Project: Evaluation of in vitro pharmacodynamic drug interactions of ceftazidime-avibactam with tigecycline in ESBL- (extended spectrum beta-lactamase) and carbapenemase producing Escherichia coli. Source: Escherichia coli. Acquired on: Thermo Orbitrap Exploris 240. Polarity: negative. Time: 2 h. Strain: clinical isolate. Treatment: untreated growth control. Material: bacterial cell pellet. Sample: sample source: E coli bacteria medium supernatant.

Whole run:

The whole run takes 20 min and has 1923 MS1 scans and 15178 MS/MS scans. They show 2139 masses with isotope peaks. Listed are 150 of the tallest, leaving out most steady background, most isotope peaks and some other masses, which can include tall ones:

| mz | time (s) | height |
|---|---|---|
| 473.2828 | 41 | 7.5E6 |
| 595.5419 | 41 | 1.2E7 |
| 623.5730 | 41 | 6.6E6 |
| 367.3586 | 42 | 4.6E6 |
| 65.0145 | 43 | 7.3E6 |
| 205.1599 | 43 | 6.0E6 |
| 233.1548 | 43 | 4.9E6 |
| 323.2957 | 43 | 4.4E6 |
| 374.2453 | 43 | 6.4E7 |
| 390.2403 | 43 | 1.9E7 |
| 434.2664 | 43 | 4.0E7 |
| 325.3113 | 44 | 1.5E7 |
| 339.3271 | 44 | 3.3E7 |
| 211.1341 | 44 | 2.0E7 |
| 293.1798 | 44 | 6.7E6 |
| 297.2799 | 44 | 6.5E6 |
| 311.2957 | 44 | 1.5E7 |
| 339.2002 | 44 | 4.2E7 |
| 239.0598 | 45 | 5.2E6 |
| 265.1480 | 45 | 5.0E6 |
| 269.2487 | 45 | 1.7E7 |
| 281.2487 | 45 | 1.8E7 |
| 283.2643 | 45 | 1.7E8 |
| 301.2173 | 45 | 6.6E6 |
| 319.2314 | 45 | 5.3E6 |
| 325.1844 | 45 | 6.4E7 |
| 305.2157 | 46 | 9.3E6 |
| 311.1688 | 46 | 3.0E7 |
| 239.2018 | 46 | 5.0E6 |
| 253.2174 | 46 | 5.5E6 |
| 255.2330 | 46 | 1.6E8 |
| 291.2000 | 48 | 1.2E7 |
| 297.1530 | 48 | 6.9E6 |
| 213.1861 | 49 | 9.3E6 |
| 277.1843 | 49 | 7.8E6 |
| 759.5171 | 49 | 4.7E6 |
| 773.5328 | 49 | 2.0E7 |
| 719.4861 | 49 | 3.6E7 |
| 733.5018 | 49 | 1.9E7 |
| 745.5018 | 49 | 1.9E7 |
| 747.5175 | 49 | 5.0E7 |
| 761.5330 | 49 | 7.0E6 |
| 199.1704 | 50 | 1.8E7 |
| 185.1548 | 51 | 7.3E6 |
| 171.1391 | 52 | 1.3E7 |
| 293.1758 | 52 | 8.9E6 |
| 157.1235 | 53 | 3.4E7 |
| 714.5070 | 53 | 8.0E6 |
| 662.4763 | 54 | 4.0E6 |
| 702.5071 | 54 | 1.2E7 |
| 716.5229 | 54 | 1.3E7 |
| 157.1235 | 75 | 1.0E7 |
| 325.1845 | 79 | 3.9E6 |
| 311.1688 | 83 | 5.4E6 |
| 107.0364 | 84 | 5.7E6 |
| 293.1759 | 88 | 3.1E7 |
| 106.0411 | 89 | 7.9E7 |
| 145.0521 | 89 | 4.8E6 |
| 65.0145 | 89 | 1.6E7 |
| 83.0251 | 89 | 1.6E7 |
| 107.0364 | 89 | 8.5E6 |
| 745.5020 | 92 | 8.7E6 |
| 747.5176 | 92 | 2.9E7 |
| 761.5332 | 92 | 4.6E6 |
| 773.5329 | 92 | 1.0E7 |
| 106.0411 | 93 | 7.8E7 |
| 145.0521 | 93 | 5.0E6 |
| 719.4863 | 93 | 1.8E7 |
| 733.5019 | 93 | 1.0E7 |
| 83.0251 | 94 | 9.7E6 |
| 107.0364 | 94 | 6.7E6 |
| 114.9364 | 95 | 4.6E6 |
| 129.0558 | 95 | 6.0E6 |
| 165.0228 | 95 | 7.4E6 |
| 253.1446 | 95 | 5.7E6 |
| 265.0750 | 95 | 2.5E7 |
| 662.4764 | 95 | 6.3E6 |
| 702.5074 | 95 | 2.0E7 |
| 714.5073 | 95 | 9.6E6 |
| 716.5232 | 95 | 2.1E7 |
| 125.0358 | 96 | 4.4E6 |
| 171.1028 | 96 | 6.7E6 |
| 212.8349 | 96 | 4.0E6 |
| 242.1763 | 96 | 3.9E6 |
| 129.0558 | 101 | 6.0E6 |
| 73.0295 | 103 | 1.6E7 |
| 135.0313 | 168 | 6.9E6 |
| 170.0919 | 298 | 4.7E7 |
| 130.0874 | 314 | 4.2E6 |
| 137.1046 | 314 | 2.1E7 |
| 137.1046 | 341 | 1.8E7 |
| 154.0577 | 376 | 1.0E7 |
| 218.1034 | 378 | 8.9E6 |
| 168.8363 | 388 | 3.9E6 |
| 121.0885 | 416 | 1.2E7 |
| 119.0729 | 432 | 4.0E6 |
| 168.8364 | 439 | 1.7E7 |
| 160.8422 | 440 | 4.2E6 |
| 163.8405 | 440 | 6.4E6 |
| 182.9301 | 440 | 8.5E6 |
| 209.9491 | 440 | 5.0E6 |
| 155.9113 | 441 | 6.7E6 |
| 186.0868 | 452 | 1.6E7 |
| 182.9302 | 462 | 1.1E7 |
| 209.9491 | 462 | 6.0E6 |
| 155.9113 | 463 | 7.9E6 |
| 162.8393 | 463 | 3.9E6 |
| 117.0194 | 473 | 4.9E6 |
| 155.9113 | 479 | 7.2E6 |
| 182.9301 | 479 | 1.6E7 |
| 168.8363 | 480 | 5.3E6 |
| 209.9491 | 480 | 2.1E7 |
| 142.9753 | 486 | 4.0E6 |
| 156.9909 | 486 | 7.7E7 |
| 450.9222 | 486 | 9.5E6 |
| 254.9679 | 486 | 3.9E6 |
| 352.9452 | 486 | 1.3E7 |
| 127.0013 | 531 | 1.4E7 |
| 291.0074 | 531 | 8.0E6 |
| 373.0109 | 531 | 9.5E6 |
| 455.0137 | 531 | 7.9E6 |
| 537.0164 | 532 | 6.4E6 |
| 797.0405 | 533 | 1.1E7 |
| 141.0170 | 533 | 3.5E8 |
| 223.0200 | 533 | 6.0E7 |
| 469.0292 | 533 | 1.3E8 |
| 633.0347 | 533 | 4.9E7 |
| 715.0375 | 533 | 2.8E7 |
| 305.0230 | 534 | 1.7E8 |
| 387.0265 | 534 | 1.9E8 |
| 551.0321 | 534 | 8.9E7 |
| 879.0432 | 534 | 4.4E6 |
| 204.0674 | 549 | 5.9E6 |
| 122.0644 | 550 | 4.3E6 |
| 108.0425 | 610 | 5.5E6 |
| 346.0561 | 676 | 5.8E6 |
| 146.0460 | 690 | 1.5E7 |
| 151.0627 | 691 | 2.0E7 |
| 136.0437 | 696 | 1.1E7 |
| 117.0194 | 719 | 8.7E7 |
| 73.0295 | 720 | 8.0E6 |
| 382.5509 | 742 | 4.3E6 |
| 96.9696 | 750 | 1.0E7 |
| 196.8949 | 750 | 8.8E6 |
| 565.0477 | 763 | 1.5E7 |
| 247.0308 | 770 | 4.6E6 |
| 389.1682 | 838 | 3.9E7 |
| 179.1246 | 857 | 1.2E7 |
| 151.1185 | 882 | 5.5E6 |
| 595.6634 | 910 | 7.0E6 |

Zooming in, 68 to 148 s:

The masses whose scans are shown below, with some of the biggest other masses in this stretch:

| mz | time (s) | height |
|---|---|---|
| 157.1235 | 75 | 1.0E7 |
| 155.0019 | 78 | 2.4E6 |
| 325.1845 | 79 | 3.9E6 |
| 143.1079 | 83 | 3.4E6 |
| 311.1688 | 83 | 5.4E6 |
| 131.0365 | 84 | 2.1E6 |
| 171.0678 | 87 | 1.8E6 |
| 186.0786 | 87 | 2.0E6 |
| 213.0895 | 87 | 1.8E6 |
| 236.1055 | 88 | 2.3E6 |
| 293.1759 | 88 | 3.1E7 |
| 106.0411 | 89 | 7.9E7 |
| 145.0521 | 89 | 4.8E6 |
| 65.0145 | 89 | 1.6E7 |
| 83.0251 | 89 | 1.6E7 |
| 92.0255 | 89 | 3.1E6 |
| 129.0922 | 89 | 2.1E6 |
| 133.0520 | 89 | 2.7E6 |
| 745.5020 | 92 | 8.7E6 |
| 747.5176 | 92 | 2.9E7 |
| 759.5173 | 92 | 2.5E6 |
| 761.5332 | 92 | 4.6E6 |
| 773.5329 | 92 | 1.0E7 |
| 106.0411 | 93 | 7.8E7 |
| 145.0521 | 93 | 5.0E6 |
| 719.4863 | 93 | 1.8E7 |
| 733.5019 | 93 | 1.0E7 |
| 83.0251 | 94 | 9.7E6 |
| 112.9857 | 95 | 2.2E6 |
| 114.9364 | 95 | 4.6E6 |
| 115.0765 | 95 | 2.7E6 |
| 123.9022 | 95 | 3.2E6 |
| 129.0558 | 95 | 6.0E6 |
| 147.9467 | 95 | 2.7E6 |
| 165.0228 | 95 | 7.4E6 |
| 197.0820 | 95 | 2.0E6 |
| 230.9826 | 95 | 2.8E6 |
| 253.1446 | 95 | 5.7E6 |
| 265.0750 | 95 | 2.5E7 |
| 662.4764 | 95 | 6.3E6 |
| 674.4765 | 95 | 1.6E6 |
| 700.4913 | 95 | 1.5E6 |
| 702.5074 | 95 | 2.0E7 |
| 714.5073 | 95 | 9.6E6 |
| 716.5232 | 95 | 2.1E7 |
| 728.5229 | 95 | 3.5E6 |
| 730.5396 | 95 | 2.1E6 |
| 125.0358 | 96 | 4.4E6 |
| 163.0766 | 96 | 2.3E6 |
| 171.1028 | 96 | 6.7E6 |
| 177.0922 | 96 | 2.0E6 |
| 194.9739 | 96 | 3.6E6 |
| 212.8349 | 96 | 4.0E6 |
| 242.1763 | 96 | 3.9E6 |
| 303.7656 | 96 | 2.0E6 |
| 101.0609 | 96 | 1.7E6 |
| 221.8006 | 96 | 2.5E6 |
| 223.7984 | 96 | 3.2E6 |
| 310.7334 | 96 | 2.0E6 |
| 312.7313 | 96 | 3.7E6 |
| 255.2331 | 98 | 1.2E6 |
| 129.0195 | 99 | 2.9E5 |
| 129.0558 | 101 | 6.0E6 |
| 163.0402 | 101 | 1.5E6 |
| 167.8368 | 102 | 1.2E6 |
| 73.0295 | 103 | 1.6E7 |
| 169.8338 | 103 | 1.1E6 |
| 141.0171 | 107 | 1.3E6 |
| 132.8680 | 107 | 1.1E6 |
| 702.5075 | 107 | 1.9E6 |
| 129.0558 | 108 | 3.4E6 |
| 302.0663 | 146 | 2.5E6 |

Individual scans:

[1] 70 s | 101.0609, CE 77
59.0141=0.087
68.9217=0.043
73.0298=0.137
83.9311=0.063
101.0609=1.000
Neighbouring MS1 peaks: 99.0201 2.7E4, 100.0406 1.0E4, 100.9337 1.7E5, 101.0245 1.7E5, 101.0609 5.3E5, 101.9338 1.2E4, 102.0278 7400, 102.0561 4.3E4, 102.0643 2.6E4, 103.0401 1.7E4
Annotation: Ion formula C5H9O2-; adduct and structure open. Confidence 1.00.
Peak assignments: m/z 101.0609 C5H9O2- precursor | m/z 73.0298 C3H5O2- | m/z 59.0141 C2H3O2-

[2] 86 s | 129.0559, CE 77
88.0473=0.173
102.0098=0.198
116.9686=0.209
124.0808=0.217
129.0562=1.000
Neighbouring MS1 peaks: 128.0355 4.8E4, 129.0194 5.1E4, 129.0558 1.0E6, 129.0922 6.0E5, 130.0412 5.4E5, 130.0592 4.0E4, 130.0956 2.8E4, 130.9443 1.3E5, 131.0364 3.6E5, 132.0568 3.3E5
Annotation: Tentative composition C6H9O3-.

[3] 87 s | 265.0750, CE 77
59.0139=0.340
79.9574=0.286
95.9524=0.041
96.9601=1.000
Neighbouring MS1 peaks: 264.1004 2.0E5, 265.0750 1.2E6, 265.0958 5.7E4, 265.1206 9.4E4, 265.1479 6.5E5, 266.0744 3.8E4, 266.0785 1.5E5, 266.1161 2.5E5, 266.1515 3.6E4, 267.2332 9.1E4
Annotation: Tentative composition C10H17O6S-. Confidence 0.72.
Peak assignments: m/z 96.9601 HO4S- | m/z 59.0139 C2H3O2-

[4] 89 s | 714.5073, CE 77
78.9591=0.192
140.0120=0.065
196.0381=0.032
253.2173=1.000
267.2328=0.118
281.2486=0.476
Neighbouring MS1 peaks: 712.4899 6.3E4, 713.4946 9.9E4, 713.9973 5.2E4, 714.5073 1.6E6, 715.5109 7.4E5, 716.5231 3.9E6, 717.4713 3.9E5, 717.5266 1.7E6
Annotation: [M-H]- of PE 16:1_18:1, C39H74NO8P (rule-based lipid annotation).
Peak assignments: m/z 281.2486 C18H33O2- | m/z 267.2328 C17H31O2- | m/z 253.2173 C16H29O2- | m/z 140.0120 C2H7NO4P- | m/z 78.9591 O3P-

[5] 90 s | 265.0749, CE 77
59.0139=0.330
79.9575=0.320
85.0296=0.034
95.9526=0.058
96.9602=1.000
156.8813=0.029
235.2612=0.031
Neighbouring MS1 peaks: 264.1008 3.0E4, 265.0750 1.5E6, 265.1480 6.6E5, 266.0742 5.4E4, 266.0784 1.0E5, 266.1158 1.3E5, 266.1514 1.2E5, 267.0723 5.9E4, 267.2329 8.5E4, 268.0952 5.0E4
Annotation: Tentative composition C10H17O6S-. Confidence 0.72.
Peak assignments: m/z 96.9602 HO4S- | m/z 59.0139 C2H3O2-

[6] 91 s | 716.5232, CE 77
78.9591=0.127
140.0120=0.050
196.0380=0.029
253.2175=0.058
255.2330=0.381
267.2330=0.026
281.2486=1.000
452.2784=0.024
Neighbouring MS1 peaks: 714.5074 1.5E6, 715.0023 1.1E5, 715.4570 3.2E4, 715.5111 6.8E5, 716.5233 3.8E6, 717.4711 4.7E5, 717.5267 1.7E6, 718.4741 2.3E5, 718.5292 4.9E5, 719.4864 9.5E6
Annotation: Lipid: PE 16:0_18:1 (C39H76NO8P, [M-H]-).
Peak assignments: m/z 281.2486 C18H33O2- | m/z 255.2330 C16H31O2- | m/z 253.2175 C16H29O2- | m/z 140.0120 C2H7NO4P- | m/z 78.9591 O3P-

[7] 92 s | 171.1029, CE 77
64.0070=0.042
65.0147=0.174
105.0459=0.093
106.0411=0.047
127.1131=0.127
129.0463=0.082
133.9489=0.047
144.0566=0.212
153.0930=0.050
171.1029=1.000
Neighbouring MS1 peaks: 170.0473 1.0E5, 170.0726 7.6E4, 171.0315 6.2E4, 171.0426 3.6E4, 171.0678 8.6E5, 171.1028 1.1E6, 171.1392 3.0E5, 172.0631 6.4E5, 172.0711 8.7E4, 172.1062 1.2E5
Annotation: Tentative composition C9H15O3-. The spectrum may be mixed.

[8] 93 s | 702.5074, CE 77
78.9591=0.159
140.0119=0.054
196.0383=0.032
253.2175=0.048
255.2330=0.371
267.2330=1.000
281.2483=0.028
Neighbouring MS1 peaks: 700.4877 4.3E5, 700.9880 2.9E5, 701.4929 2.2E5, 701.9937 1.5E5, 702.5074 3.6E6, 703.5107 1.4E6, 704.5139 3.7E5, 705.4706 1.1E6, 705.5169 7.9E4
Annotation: The fragments point to phosphatidylethanolamine: PE 16:0_17:1, C38H74NO8P, [M-H]-.
Peak assignments: m/z 267.2330 C17H31O2- | m/z 255.2330 C16H31O2- | m/z 253.2175 C16H29O2- | m/z 140.0119 C2H7NO4P- | m/z 78.9591 O3P-

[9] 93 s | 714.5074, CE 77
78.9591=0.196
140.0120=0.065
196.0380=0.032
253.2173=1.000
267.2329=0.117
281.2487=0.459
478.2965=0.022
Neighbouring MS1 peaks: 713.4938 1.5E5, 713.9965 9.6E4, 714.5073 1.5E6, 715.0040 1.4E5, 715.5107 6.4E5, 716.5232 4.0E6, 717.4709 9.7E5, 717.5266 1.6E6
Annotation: Level 3: PE 16:1_18:1 | C39H74NO8P | [M-H]-.
Peak assignments: m/z 281.2487 C18H33O2- | m/z 267.2329 C17H31O2- | m/z 253.2173 C16H29O2- | m/z 140.0120 C2H7NO4P- | m/z 78.9591 O3P-

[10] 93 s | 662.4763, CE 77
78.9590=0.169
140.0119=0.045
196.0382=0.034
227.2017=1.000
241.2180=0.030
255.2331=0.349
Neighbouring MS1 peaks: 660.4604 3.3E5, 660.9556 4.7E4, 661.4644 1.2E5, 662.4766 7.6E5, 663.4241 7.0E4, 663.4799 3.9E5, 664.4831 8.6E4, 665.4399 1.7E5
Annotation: PE 14:0_16:0, C35H70NO8P, [M-H]-; phosphatidylethanolamine by its class-specific fragments.
Peak assignments: m/z 255.2331 C16H31O2- | m/z 227.2017 C14H27O2- | m/z 140.0119 C2H7NO4P- | m/z 78.9590 O3P-

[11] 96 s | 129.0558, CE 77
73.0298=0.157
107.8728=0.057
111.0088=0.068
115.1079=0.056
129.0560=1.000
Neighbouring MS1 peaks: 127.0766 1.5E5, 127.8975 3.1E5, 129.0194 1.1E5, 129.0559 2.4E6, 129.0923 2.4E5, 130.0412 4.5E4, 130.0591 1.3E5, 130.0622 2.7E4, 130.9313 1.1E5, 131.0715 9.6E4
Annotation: Likely formula C6H10O3 ([M-H]-, ion C6H9O3-).

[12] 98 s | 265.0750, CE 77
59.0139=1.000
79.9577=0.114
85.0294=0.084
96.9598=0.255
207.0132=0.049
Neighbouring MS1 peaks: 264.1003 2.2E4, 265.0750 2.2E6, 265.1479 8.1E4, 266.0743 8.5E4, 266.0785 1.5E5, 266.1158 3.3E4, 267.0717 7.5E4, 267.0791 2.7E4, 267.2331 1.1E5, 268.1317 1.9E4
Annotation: Likely formula C10H18O6S ([M-H]-, ion C10H17O6S-). This scan alone may not settle the call. Confidence 0.72.
Peak assignments: m/z 96.9598 HO4S- | m/z 85.0294 C4H5O2- | m/z 59.0139 C2H3O2-

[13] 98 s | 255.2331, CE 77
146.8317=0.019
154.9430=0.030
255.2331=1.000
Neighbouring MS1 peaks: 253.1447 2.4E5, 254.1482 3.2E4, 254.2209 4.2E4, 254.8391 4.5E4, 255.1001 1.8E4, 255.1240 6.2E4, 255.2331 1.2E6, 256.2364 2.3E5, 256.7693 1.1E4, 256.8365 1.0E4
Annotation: Ion formula C16H31O2-; adduct and structure open. This scan alone may not settle the call.

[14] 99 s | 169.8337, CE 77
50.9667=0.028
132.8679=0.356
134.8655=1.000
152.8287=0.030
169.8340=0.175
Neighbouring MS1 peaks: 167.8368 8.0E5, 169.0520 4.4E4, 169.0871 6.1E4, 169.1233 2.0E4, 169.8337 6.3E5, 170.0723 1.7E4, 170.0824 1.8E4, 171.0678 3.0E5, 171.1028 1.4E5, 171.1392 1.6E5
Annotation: Reads as inorganic or metal-containing ion. Confidence 0.65.

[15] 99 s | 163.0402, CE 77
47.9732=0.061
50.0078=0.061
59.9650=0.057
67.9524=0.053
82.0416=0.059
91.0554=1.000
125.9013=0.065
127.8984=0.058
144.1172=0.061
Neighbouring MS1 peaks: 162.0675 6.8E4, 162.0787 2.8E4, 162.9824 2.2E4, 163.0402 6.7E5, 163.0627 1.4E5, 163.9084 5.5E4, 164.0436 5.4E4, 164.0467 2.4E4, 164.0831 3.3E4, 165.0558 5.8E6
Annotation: Likely formula C9H8O3 ([M-H]-, ion C9H7O3-). This scan alone may not settle the call. Confidence 0.84.
Ranked candidates for C9H8O3 [M-H]-: Phenylpyruvic acid, O=C(O)C(=O)Cc1ccccc1: 0.32 | 4-oxatricyclo[5.2.1.02,6]dec-1-ene-3,5-dione, O=C1OC(=O)C2C1=C1CCC2C1: 0.14 | 3-[(Z)-but-2-enylidene]-4-methylideneoxolane-2,5-dione, C=C1C(=O)OC(=O)C1=CC=CC: 0.04 | other: 0.50
Peak assignments: m/z 91.0554 C7H7-

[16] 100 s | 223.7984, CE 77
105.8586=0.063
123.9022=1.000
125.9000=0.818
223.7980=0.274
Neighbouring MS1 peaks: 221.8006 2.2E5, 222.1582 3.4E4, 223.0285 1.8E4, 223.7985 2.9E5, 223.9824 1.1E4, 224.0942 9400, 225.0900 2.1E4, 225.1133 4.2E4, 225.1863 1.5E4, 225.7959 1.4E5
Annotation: Reads as inorganic or metal-containing ion. This scan alone may not settle the call. Confidence 0.78.

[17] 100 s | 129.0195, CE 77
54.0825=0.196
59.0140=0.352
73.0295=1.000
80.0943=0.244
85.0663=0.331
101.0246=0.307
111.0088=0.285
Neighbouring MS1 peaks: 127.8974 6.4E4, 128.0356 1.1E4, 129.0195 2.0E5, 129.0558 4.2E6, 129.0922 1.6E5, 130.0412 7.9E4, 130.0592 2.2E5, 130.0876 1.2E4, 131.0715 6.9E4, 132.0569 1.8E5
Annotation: Ion formula C5H5O4-; adduct and structure open. Confidence 0.97.
Ranked candidates for C5H6O4 [M-H]-: 2-hydroxy-3,4-dioxopentanal, CC(=O)C(=O)C(O)C=O: 0.27 | 3,5-dihydroxy-2,3-dihydropyran-4-one, O=C1C(O)=COCC1O: 0.09 | O=CCC(=O)C(=O)CO (in silico): 0.03 | other: 0.61
Peak assignments: m/z 111.0088 C5H3O3- | m/z 101.0246 C4H5O3- | m/z 73.0295 C3H5O2- | m/z 59.0140 C2H3O2-

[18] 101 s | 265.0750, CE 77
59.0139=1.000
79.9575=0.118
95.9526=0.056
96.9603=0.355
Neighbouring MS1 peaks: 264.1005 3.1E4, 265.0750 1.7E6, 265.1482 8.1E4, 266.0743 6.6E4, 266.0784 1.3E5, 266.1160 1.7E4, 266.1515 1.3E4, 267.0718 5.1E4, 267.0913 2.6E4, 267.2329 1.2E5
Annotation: Likely formula C10H18O6S ([M-H]-, ion C10H17O6S-). This scan alone may not settle the call. Confidence 0.72.
Peak assignments: m/z 96.9603 HO4S- | m/z 59.0139 C2H3O2-

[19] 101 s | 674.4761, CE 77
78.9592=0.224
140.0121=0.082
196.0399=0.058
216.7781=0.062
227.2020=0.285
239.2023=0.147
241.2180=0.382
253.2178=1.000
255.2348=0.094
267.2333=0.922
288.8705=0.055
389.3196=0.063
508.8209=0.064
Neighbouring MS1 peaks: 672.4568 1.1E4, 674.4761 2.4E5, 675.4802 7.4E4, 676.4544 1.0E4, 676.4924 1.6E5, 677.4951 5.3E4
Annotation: PE 31:1, C36H70NO8P, [M-H]-; phosphatidylethanolamine by its class-specific fragments.
Peak assignments: m/z 389.3196 C22H46O3P- | m/z 267.2333 C17H31O2- | m/z 253.2178 C16H29O2- | m/z 241.2180 C15H29O2- | m/z 239.2023 C15H27O2- | m/z 227.2020 C14H27O2- | m/z 140.0121 C2H7NO4P- | m/z 78.9592 O3P-

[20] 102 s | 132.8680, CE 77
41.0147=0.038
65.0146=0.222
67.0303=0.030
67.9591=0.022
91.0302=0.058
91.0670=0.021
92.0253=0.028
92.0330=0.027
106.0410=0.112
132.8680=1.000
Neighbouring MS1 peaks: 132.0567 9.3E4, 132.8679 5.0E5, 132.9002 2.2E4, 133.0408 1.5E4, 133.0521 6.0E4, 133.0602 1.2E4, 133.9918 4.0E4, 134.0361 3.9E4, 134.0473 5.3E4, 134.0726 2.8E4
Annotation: No annotation.

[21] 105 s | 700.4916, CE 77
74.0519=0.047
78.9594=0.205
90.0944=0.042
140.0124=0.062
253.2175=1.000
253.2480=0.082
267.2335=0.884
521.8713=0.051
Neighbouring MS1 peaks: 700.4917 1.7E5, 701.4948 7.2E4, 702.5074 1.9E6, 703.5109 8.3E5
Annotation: [M-H]- of PE 16:1_17:1, C38H72NO8P (rule-based lipid annotation).
Peak assignments: m/z 267.2335 C17H31O2- | m/z 253.2175 C16H29O2- | m/z 140.0124 C2H7NO4P- | m/z 78.9594 O3P-

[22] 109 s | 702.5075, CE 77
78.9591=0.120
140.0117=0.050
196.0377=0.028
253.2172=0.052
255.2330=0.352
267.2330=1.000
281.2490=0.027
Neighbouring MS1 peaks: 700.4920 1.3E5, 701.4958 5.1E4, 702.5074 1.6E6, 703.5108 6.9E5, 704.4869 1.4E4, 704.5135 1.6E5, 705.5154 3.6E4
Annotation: Fragments are those of a phosphatidylethanolamine. Mass fits PE 16:0_17:1, C38H74NO8P, as [M-H]-.
Peak assignments: m/z 267.2330 C17H31O2- | m/z 255.2330 C16H31O2- | m/z 253.2172 C16H29O2- | m/z 140.0117 C2H7NO4P- | m/z 78.9591 O3P-

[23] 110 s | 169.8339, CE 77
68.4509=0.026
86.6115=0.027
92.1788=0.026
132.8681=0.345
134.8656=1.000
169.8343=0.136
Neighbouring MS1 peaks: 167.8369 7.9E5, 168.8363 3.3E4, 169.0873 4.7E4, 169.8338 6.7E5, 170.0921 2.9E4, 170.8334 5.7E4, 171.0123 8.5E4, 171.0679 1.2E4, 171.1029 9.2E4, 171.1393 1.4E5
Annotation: Reads as inorganic or metal-containing ion. This scan alone may not settle the call. Confidence 0.78.

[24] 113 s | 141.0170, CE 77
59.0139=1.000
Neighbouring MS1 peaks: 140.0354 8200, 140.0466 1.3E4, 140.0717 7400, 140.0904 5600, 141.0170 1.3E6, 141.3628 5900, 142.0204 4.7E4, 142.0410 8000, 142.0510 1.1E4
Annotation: Tentative composition C4H6NaO4-. Another ion of the same compound would help confirm this. Confidence 0.89.
Peak assignments: m/z 59.0139 C2H3O2-

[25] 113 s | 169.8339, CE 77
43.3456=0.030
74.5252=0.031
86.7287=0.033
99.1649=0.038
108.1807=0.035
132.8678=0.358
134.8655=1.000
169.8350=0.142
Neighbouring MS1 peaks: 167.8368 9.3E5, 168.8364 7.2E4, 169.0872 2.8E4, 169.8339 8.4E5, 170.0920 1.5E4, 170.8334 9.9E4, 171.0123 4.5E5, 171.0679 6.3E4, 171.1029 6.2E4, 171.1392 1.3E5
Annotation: Reads as inorganic or metal-containing ion. This scan alone may not settle the call. Confidence 0.78.

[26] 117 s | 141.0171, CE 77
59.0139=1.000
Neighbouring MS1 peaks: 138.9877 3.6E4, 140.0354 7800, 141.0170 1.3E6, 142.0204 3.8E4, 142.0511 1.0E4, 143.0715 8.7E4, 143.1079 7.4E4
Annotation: Tentative composition C4H6NaO4-. Another ion of the same compound would help confirm this. Confidence 0.80.
Peak assignments: m/z 59.0139 C2H3O2-

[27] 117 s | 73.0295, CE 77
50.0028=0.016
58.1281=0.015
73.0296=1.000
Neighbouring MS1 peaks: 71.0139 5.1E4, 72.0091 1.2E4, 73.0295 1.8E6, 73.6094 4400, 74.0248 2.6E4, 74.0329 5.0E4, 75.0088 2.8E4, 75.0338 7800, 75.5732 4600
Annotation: Ion formula C3H5O2-; adduct and structure open. This scan alone may not settle the call.

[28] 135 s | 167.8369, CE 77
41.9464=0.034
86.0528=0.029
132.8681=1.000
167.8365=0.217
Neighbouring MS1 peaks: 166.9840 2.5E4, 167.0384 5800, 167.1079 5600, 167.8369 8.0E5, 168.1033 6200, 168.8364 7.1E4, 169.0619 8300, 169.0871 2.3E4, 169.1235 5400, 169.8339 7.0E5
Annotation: Reads as inorganic or metal-containing ion. This scan alone may not settle the call. Confidence 0.78.

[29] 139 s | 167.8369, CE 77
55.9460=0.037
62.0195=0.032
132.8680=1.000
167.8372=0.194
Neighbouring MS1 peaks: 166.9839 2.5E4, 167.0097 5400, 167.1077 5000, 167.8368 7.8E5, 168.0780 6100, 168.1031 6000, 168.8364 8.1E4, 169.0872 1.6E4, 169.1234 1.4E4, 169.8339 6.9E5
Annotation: Reads as inorganic or metal-containing ion. This scan alone may not settle the call. Confidence 0.78.

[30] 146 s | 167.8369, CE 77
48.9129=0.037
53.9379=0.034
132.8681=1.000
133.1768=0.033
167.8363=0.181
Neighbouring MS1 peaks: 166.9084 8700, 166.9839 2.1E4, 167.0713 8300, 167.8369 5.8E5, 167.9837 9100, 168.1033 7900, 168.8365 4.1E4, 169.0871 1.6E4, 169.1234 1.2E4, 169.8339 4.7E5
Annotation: Reads as inorganic or metal-containing ion. Confidence 0.65.

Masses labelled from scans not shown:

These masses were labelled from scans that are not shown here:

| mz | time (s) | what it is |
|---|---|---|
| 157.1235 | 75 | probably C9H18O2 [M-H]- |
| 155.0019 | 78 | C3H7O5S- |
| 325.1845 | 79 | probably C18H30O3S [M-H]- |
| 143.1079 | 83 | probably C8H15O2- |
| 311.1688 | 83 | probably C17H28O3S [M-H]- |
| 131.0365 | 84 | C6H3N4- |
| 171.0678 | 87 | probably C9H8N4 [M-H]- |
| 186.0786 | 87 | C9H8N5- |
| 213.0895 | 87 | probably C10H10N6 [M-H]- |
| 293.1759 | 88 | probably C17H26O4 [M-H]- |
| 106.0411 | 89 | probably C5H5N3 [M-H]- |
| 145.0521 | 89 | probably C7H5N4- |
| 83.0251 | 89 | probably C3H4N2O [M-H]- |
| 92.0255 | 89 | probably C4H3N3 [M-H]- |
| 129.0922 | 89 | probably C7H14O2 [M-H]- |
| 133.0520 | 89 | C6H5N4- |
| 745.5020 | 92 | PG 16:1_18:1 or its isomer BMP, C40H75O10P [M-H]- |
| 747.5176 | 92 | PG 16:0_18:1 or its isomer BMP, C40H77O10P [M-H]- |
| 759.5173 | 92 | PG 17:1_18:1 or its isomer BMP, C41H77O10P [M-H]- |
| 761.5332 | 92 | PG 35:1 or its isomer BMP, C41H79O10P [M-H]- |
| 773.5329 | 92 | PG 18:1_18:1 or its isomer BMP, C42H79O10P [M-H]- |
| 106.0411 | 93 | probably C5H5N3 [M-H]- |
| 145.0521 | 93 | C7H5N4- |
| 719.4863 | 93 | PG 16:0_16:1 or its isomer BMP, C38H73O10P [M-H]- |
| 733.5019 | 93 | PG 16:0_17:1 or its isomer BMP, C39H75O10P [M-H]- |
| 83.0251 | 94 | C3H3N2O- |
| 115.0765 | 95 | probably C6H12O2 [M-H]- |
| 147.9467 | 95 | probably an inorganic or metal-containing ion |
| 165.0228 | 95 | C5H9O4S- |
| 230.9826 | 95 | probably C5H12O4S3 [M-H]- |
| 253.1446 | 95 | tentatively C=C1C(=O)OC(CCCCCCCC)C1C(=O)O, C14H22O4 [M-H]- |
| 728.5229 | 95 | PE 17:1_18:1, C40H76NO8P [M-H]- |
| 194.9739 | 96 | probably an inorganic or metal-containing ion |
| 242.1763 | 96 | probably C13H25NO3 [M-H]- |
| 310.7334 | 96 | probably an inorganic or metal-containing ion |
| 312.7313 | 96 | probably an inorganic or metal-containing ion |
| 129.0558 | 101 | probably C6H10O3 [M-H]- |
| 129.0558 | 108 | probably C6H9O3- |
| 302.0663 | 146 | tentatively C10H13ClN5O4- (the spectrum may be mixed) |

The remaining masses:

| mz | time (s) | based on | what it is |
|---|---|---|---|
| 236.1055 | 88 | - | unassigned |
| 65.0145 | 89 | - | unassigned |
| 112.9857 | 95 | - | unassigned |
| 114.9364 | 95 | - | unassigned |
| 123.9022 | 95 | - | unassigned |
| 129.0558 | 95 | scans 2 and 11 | probably C6H10O3 [M-H]- |
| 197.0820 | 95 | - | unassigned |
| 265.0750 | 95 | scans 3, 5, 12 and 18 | probably C10H18O6S [M-H]- |
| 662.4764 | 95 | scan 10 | PE 14:0_16:0, C35H70NO8P [M-H]- |
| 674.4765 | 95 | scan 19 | PE 31:1, C36H70NO8P [M-H]- |
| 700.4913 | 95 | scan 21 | PE 16:1_17:1, C38H72NO8P [M-H]- |
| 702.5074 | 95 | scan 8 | PE 16:0_17:1, C38H74NO8P [M-H]- |
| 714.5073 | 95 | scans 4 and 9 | PE 16:1_18:1, C39H74NO8P [M-H]- |
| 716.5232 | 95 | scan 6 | PE 16:0_18:1, C39H76NO8P [M-H]- |
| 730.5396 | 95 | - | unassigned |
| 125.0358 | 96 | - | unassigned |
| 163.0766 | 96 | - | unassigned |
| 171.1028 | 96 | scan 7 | tentatively C9H15O3- (the spectrum may be mixed) |
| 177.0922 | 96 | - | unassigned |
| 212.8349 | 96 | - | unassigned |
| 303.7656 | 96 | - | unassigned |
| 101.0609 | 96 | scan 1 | C5H9O2- |
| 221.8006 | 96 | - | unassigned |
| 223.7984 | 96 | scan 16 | probably an inorganic or metal-containing ion |
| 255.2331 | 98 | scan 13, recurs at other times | probably C16H31O2- (perhaps background, or a peak's tail) |
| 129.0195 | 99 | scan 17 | C5H5O4- |
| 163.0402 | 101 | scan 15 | probably C9H8O3 [M-H]- |
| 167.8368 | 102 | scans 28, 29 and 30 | probably an inorganic or metal-containing ion |
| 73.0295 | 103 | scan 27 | probably C3H5O2- |
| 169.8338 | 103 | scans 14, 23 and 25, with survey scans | probably an isotope peak of 167.8368 |
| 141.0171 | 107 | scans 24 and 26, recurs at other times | tentatively C4H6NaO4- (perhaps background, or a peak's tail) |
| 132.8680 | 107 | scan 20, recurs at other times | unassigned (perhaps background, or a peak's tail) |
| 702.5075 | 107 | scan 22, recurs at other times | PE 16:0_17:1, C38H74NO8P [M-H]- (perhaps background, or a peak's tail) |